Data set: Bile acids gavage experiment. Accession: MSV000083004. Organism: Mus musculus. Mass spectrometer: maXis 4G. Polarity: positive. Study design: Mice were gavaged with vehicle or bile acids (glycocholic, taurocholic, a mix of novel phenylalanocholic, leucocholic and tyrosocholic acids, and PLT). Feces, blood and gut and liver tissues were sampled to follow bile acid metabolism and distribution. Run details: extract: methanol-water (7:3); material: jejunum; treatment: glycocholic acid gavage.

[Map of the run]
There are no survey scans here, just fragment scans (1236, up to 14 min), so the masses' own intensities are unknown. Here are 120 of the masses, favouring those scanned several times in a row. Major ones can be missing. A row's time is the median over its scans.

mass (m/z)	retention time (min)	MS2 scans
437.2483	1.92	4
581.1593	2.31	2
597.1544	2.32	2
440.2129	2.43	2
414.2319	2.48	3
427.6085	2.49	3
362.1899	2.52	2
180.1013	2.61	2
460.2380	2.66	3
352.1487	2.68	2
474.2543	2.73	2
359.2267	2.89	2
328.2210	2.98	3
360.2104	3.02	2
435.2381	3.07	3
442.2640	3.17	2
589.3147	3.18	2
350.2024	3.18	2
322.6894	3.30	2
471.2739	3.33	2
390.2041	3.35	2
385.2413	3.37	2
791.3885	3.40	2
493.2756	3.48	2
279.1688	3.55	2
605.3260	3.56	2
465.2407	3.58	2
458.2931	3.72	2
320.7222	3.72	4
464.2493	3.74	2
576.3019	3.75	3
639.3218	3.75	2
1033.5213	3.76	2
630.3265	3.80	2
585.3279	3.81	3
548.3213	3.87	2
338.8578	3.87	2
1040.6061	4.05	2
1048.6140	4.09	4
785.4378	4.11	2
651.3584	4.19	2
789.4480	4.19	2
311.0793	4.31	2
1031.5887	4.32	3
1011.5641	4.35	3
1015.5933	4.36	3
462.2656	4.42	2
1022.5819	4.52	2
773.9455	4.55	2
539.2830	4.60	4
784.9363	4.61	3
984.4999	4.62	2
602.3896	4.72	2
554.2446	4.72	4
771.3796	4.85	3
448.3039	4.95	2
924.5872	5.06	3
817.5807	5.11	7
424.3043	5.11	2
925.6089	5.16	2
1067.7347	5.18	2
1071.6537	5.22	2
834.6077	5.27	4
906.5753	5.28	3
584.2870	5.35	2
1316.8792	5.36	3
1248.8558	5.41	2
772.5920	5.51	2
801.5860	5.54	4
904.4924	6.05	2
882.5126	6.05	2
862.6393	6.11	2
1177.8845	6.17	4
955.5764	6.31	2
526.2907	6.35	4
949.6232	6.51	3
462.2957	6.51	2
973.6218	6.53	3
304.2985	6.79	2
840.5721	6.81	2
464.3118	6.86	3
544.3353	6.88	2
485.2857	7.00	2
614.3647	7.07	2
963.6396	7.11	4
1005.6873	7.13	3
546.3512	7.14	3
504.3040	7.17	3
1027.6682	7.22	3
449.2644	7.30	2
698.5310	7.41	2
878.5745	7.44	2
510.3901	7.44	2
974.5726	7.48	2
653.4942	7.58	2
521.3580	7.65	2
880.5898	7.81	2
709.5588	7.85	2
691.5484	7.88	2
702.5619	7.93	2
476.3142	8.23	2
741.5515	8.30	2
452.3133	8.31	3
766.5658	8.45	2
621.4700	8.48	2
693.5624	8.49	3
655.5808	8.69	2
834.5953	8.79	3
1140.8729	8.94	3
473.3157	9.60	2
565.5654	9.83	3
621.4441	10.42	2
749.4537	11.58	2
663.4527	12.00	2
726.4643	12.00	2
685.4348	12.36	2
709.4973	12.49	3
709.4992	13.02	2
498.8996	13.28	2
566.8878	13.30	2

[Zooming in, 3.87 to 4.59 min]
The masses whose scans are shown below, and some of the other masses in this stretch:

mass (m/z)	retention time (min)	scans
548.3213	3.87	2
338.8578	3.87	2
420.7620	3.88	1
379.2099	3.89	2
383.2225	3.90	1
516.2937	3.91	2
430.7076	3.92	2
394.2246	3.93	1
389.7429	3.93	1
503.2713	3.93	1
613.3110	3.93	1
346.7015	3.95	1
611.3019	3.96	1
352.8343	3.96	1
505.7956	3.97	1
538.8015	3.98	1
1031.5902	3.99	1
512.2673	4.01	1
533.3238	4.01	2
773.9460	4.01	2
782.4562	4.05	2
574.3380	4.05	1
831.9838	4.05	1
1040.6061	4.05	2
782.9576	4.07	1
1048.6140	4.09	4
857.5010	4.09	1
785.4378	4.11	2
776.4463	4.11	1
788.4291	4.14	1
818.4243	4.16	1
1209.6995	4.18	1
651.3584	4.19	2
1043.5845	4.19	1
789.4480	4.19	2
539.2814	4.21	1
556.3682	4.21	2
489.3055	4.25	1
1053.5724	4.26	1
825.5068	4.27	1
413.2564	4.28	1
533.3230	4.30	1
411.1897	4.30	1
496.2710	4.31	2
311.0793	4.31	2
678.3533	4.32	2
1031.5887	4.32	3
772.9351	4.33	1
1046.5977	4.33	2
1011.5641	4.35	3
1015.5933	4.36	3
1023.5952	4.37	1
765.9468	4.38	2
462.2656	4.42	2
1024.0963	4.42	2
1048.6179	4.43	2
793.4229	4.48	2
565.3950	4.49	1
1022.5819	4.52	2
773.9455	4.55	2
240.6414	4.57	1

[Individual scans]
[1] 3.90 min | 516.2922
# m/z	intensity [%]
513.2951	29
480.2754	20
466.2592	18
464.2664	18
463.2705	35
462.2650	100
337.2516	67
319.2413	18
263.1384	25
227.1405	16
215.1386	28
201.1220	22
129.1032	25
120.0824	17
Tentative composition C29H42NO7+.
Fragment ions:
  m/z 480.2754 C29H38NO5+ loss of 2 H2O
  m/z 466.2592 C28H36NO5+
  m/z 464.2664 C25H38NO7+ loss of C4H4
  m/z 462.2650 C29H36NO4+ loss of 3 H2O
  m/z 337.2516 C24H33O+
  m/z 319.2413 C24H31+

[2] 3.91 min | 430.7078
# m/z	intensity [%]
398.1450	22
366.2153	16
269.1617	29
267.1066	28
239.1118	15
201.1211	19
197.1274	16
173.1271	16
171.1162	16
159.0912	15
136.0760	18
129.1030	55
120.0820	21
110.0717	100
Low-mass fragments fit 171.1162 C13H15+, 159.0912 C10H11N2+, 136.0760 C8H10NO+, 129.1030 C6H13N2O+. Possible markers: 136.0760 (tyrosine immonium).

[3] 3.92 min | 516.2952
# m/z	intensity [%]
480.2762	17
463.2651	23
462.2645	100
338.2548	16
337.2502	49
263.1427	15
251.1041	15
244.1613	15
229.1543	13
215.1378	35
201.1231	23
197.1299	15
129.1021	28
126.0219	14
The ion is C26H46NO7S+.

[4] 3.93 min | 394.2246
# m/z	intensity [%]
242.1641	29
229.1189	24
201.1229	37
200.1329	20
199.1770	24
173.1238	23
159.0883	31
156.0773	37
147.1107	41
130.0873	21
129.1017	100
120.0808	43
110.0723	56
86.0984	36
Low-mass fragments fit 120.0808 C8H10N+. Possible markers: 120.0808 (phenylalanine immonium).

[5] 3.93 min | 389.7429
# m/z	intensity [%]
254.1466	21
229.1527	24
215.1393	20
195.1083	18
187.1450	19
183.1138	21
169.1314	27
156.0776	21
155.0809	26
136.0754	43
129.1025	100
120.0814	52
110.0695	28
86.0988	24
Low-mass fragments fit 129.1025 C6H13N2O+, 120.0814 C8H10N+. Possible markers: 120.0814 (phenylalanine immonium).

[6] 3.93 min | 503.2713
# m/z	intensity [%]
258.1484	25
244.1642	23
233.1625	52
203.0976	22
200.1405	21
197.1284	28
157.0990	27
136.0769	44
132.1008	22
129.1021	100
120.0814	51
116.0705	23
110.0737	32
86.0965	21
Low-mass fragments fit 120.0814 C8H10N+, 116.0705 C5H10NO2+, 86.0965 C5H12N+. Possible markers: 120.0814 (phenylalanine immonium), 86.0965 (leucine or isoleucine immonium).

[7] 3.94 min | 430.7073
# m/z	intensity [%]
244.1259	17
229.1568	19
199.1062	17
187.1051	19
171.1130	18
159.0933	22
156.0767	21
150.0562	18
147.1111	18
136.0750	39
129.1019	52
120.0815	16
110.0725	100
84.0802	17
Low-mass fragments fit 156.0767 C6H10N3O2+, 120.0815 C8H10N+, 84.0802 C5H10N+. Possible markers: 120.0815 (phenylalanine immonium), 84.0802 (lysine or pipecolate immonium).

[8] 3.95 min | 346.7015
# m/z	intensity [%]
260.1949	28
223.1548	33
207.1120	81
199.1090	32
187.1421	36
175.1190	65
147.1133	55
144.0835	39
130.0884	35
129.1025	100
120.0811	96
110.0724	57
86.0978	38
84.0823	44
Low-mass fragments fit 129.1025 C6H13N2O+, 120.0811 C8H10N+. Possible markers: 120.0811 (phenylalanine immonium).

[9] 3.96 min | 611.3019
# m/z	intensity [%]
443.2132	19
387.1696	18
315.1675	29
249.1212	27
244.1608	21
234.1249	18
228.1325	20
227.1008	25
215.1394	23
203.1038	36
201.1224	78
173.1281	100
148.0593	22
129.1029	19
Low-mass fragments fit 129.1029 C6H13N2O+.

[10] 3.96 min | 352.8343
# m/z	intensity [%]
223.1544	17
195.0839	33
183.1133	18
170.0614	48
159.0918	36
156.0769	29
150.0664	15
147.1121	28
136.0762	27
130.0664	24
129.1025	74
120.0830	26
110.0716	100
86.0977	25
Low-mass fragments fit 147.1121 C6H15N2O2+, 136.0762 C8H10NO+, 129.1025 C6H13N2O+. Possible markers: 136.0762 (tyrosine immonium).

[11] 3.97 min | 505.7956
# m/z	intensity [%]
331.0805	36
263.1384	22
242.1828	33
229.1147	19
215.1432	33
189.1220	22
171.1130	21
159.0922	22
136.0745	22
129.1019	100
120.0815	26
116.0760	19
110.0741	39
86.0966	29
Low-mass fragments fit 120.0815 C8H10N+, 86.0966 C5H12N+. Possible markers: 120.0815 (phenylalanine immonium), 86.0966 (leucine or isoleucine immonium).

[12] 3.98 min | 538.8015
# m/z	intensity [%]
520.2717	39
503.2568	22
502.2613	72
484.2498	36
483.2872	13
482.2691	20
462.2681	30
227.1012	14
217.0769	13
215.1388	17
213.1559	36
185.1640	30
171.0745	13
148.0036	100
Unassigned.

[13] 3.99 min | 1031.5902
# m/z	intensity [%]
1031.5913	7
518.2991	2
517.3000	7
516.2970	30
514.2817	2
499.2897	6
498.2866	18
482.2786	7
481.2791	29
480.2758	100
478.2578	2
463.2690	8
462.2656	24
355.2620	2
The ion is C52H91N2O14S2+. Likely class: Steroids and steroid derivatives.

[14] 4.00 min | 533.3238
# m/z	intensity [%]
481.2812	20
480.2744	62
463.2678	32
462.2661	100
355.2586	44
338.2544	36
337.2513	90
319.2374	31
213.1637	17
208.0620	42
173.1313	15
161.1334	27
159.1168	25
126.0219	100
Tentatively taurohyocholic acid, CC(CCC(=O)NCCS(=O)(=O)O)C1CCC2C3C(O)C(O)C4CC(O)CCC4(C)C3CCC12C (C26H45NO7S, [M+NH4]+). Likely class: Steroids and steroid derivatives.
Fragment ions:
  m/z 462.2661 C26H40NO4S+
  m/z 355.2586 C19H35N2O4+
  m/z 319.2374 C19H31N2O2+
  m/z 213.1637 C16H21+
  m/z 161.1334 C12H17+
  m/z 159.1168 C12H15+
  m/z 126.0219 C2H8NO3S+
Possible structures for C26H45NO7S [M+NH4]+ (probability):
  taurohyocholic acid, CC(CCC(=O)NCCS(=O)(=O)O)C1CCC2C3C(O)C(O)C4CC(O)CCC4(C)C3CCC12C (0.67)
  CC(CCC(=O)NCCS(=O)(=O)O)C1CCC2C3(O)CCC4CC(O)CCC4(C)C3CC(O)C12C (0.05)
  other (0.28)

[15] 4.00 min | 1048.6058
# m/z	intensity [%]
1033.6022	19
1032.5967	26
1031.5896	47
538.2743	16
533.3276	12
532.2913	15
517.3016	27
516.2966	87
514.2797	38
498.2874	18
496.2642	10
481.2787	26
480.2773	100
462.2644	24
Tentative composition C52H94N3O14S2+. This ion alone may not settle the call.
Fragment ions:
  m/z 1032.5967 C52H92N2O14S2+•
  m/z 1031.5896 C52H91N2O14S2+ loss of NH3

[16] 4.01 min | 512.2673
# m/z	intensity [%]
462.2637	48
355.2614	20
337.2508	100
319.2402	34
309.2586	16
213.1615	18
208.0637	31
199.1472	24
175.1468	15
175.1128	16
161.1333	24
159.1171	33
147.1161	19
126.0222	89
Tentative composition C26H42NO7S+.
Fragment ions:
  m/z 355.2614 C24H35O2+
  m/z 337.2508 C24H33O+
  m/z 309.2586 C23H33+
  m/z 208.0637 C7H14NO4S+
  m/z 199.1472 C15H19+
  m/z 175.1128 C12H15O+
  m/z 161.1333 C12H17+
  m/z 159.1171 C12H15+
  m/z 147.1161 C11H15+
  m/z 126.0222 C2H8NO3S+

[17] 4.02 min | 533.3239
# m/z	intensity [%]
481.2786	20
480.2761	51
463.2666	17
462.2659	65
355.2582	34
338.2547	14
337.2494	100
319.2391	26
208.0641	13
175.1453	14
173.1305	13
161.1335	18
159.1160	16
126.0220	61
Tentatively taurohyocholic acid, CC(CCC(=O)NCCS(=O)(=O)O)C1CCC2C3C(O)C(O)C4CC(O)CCC4(C)C3CCC12C (C26H45NO7S, [M+NH4]+). Likely class: Steroids and steroid derivatives.
Fragment ions:
  m/z 480.2761 C26H42NO5S+ loss of 2 H2O + NH3
  m/z 462.2659 C26H40NO4S+
  m/z 355.2582 C19H35N2O4+
  m/z 337.2494 C19H33N2O3+
  m/z 319.2391 C19H31N2O2+
  m/z 208.0641 C7H14NO4S+
  m/z 161.1335 C12H17+
  m/z 159.1160 C12H15+
  m/z 126.0220 C2H8NO3S+
Possible structures for C26H45NO7S [M+NH4]+ (probability):
  taurohyocholic acid, CC(CCC(=O)NCCS(=O)(=O)O)C1CCC2C3C(O)C(O)C4CC(O)CCC4(C)C3CCC12C (0.66)
  CC(CCC(=O)NCCS(=O)(=O)O)C1CCC2C3(O)CCC4CC(O)CCC4(C)C3CC(O)C12C (0.05)
  other (0.29)

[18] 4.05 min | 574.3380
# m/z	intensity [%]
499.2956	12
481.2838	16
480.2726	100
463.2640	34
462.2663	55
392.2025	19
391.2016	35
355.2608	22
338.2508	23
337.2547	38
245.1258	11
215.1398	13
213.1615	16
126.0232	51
Tentative composition C29H52NO8S+. Likely class: Steroids and steroid derivatives.
Fragment ions:
  m/z 499.2956 C26H45NO6S+•
  m/z 481.2838 C23H45O8S+ loss of C6H7N
  m/z 462.2663 C26H40NO4S+
  m/z 338.2508 C20H36NOS+
  m/z 337.2547 C21H37OS+

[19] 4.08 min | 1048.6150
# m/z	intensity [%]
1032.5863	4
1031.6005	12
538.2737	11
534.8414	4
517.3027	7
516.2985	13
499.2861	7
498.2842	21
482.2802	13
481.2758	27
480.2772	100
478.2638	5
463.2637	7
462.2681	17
The ion is C52H94N3O14S2+. This ion alone may not settle the call.
Fragment ions:
  m/z 1032.5863 C51H90N3O14S2+ loss of CH4

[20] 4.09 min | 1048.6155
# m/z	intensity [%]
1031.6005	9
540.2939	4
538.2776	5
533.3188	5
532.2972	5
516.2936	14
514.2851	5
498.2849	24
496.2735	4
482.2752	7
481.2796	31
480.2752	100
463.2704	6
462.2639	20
The ion is C52H94N3O14S2+. This ion alone may not settle the call.

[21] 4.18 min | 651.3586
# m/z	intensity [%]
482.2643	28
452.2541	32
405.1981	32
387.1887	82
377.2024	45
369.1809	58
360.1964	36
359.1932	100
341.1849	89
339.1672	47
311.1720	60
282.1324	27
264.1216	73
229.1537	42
Ion C32H51N4O10+, likely [M+H]+ of C32H50N4O10; structure open. Likely class: Carboxylic acids and derivatives.
Fragment ions:
  m/z 405.1981 C16H29N4O8+
  m/z 387.1887 C16H27N4O7+
  m/z 377.2024 C15H29N4O7+
  m/z 369.1809 C21H25N2O4+
  m/z 341.1849 C20H25N2O3+
  m/z 339.1672 C15H23N4O5+
  m/z 229.1537 C11H21N2O3+
Possible structures for C32H50N4O10 [M+H]+ (probability):
  CC(C)CC(NC(=O)C(Cc1ccccc1)NCC(=O)C(O)C(O)C(O)CO)C(=O)NC(CC(C)C)C(=O)N1CCCC1C(=O)O (in silico) (0.18)
  other (0.82)

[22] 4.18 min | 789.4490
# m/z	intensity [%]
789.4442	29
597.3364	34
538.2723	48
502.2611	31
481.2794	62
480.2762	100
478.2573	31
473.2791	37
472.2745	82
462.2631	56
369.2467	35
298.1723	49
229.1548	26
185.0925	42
Ion C38H61N8O10+, likely [M+H]+ of C38H60N8O10; structure open. Likely class: Polypeptides. A better scan would help confirm this.
Fragment ions:
  m/z 789.4442 precursor
  m/z 502.2611 C20H36N7O8+
  m/z 298.1723 C9H24N5O6+
  m/z 229.1548 C11H21N2O3+
  m/z 185.0925 C8H13N2O3+

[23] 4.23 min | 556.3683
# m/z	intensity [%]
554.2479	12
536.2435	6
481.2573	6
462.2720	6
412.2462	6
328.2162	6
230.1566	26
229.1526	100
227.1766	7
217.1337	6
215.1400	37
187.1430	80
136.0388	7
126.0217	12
Tentative composition C27H50N5O7+.
Fragment ions:
  m/z 227.1766 C12H23N2O2+
  m/z 217.1337 C13H17N2O+
  m/z 215.1400 C10H19N2O3+
  m/z 136.0388 C7H6NO2+
Possible structures for C27H49N5O7 [M+H]+ (probability):
  CCC(C)C(NC(=O)C(N)C(C)O)C(=O)NC(C(=O)N1CCCC1C(=O)NC(CC(C)C)C(=O)O)C(C)CC (in silico) (0.09)
  CCCC(O)CC(=O)NC(CC(C)C)C(=O)NC(CCN)C(=O)N1CCCC1C(=O)NC(CC(C)C)C(=O)O (in silico) (0.03)
  other (0.88)

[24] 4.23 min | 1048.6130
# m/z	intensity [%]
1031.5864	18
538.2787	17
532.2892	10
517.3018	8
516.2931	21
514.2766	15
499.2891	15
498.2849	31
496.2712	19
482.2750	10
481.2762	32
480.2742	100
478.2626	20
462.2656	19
The ion is C52H94N3O14S2+. This ion alone may not settle the call.
Fragment ions:
  m/z 1031.5864 C52H91N2O14S2+ loss of NH3

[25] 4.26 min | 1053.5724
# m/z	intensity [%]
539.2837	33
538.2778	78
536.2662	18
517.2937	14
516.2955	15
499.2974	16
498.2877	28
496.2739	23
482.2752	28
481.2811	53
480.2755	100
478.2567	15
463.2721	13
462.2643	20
Tentative composition C52H90N2NaO14S2+.

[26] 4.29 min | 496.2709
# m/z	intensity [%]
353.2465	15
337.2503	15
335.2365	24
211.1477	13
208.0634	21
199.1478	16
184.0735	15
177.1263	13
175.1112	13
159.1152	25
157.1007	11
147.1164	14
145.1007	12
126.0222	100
The ion is C26H42NO6S+. Likely class: Steroids and steroid derivatives.
Fragment ions:
  m/z 353.2465 C24H33O2+
  m/z 335.2365 C24H31O+
  m/z 211.1477 C16H19+
  m/z 208.0634 C7H14NO4S+
  m/z 199.1478 C15H19+
  m/z 175.1112 C12H15O+
  m/z 157.1007 C12H13+
  m/z 147.1164 C11H15+
  m/z 145.1007 C11H13+
  m/z 126.0222 C2H8NO3S+

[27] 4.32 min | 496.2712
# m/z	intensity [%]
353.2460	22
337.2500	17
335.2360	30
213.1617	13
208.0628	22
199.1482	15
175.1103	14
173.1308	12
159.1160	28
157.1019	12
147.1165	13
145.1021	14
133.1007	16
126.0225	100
The ion is C26H42NO6S+. Likely class: Steroids and steroid derivatives.
Fragment ions:
  m/z 353.2460 C24H33O2+
  m/z 335.2360 C24H31O+
  m/z 208.0628 C7H14NO4S+
  m/z 199.1482 C15H19+
  m/z 159.1160 C12H15+
  m/z 157.1019 C12H13+
  m/z 147.1165 C11H15+
  m/z 145.1021 C11H13+
  m/z 133.1007 C10H13+
  m/z 126.0225 C2H8NO3S+

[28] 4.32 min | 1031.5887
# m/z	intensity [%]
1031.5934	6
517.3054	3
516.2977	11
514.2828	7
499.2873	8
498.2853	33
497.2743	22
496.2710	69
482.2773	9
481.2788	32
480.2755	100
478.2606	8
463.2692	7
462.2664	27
The ion is C52H91N2O14S2+. Likely class: Steroids and steroid derivatives.

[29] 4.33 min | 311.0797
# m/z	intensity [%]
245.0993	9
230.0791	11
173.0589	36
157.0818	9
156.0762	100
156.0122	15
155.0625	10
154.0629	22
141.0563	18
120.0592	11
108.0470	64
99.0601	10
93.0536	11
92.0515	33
Tentative: Sulfadimethoxine (C12H14N4O4S, [M+H]+), c1cc(N)ccc1S(=O)(=O)Nc1cc(OC)nc(OC)n1, or a close isomer. Class: Benzenoids / Benzene and substituted derivatives.
Fragment ions:
  m/z 230.0791 C11H10N4O2+•
  m/z 156.0762 C6H10N3O2+
  m/z 156.0122 C6H6NO2S+
  m/z 154.0629 C8H10O3+•
  m/z 108.0470 C3H10NOS+

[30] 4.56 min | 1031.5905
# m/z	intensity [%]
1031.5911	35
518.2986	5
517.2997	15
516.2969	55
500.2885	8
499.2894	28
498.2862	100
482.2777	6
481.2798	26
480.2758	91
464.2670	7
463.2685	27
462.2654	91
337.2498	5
The ion is C52H91N2O14S2+. Likely class: Steroids and steroid derivatives.
Fragment ions:
  m/z 1031.5911 precursor
  m/z 337.2498 C19H33N2O3+

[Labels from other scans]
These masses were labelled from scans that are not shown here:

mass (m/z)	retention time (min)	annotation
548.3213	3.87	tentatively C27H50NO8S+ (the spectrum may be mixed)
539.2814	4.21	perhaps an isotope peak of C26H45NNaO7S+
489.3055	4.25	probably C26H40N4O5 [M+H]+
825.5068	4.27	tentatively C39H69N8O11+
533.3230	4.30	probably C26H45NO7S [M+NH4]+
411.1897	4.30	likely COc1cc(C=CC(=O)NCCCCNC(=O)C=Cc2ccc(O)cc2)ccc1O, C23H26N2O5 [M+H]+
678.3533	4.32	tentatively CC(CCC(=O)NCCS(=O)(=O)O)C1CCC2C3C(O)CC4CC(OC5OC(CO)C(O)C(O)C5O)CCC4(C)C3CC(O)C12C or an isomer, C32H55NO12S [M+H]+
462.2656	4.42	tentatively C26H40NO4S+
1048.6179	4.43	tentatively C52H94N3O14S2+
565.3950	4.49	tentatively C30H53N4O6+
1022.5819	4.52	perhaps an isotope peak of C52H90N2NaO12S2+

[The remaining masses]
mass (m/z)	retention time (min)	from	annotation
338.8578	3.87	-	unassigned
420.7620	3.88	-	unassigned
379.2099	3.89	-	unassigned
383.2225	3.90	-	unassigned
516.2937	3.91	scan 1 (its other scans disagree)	tentatively C29H42NO7+
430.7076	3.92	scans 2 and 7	unassigned
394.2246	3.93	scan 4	unassigned
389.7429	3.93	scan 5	unassigned
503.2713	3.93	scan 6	unassigned
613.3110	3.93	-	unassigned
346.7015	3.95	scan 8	unassigned
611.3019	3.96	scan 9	unassigned
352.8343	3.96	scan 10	unassigned
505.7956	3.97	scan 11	unassigned
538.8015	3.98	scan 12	unassigned
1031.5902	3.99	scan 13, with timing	probably [2M+H]+ of the molecule that gives 533.3238 (tentatively taurohyocholic acid)
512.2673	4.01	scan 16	tentatively C26H42NO7S+
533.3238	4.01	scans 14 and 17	tentatively taurohyocholic acid, C26H45NO7S [M+NH4]+
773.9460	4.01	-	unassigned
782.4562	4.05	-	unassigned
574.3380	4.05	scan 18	tentatively C29H52NO8S+
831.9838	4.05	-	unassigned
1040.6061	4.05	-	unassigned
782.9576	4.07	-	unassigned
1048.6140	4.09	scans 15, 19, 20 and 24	tentatively C52H94N3O14S2+
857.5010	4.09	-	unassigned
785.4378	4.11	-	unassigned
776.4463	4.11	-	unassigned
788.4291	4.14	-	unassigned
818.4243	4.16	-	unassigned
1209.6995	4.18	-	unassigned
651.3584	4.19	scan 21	probably C32H50N4O10 [M+H]+
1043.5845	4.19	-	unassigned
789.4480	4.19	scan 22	probably C38H60N8O10 [M+H]+
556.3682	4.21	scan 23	tentatively C27H50N5O7+
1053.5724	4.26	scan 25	tentatively C52H90N2NaO14S2+
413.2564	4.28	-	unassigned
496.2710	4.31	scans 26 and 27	C26H42NO6S+
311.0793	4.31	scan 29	tentatively Sulfadimethoxine or an isomer, C12H14N4O4S [M+H]+, often an added standard
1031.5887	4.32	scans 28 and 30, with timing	probably [2M+H]+ of the molecule that gives 533.3230 (C26H45NO7S)
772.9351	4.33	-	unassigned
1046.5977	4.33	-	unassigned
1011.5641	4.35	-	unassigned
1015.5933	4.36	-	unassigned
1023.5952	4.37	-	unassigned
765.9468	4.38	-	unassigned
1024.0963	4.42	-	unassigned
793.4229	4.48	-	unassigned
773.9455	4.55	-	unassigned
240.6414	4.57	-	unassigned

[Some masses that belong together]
- At 4.01 min, 2 masses probably come from one molecule, tentatively taurohyocholic acid (C26H45NO7S): 533.3238 [M+NH4]+ and 1031.5902 [2M+H]+.
- At 4.30 min, 2 masses probably come from one molecule, C26H45NO7S: 533.3230 [M+NH4]+ and 1031.5887 [2M+H]+.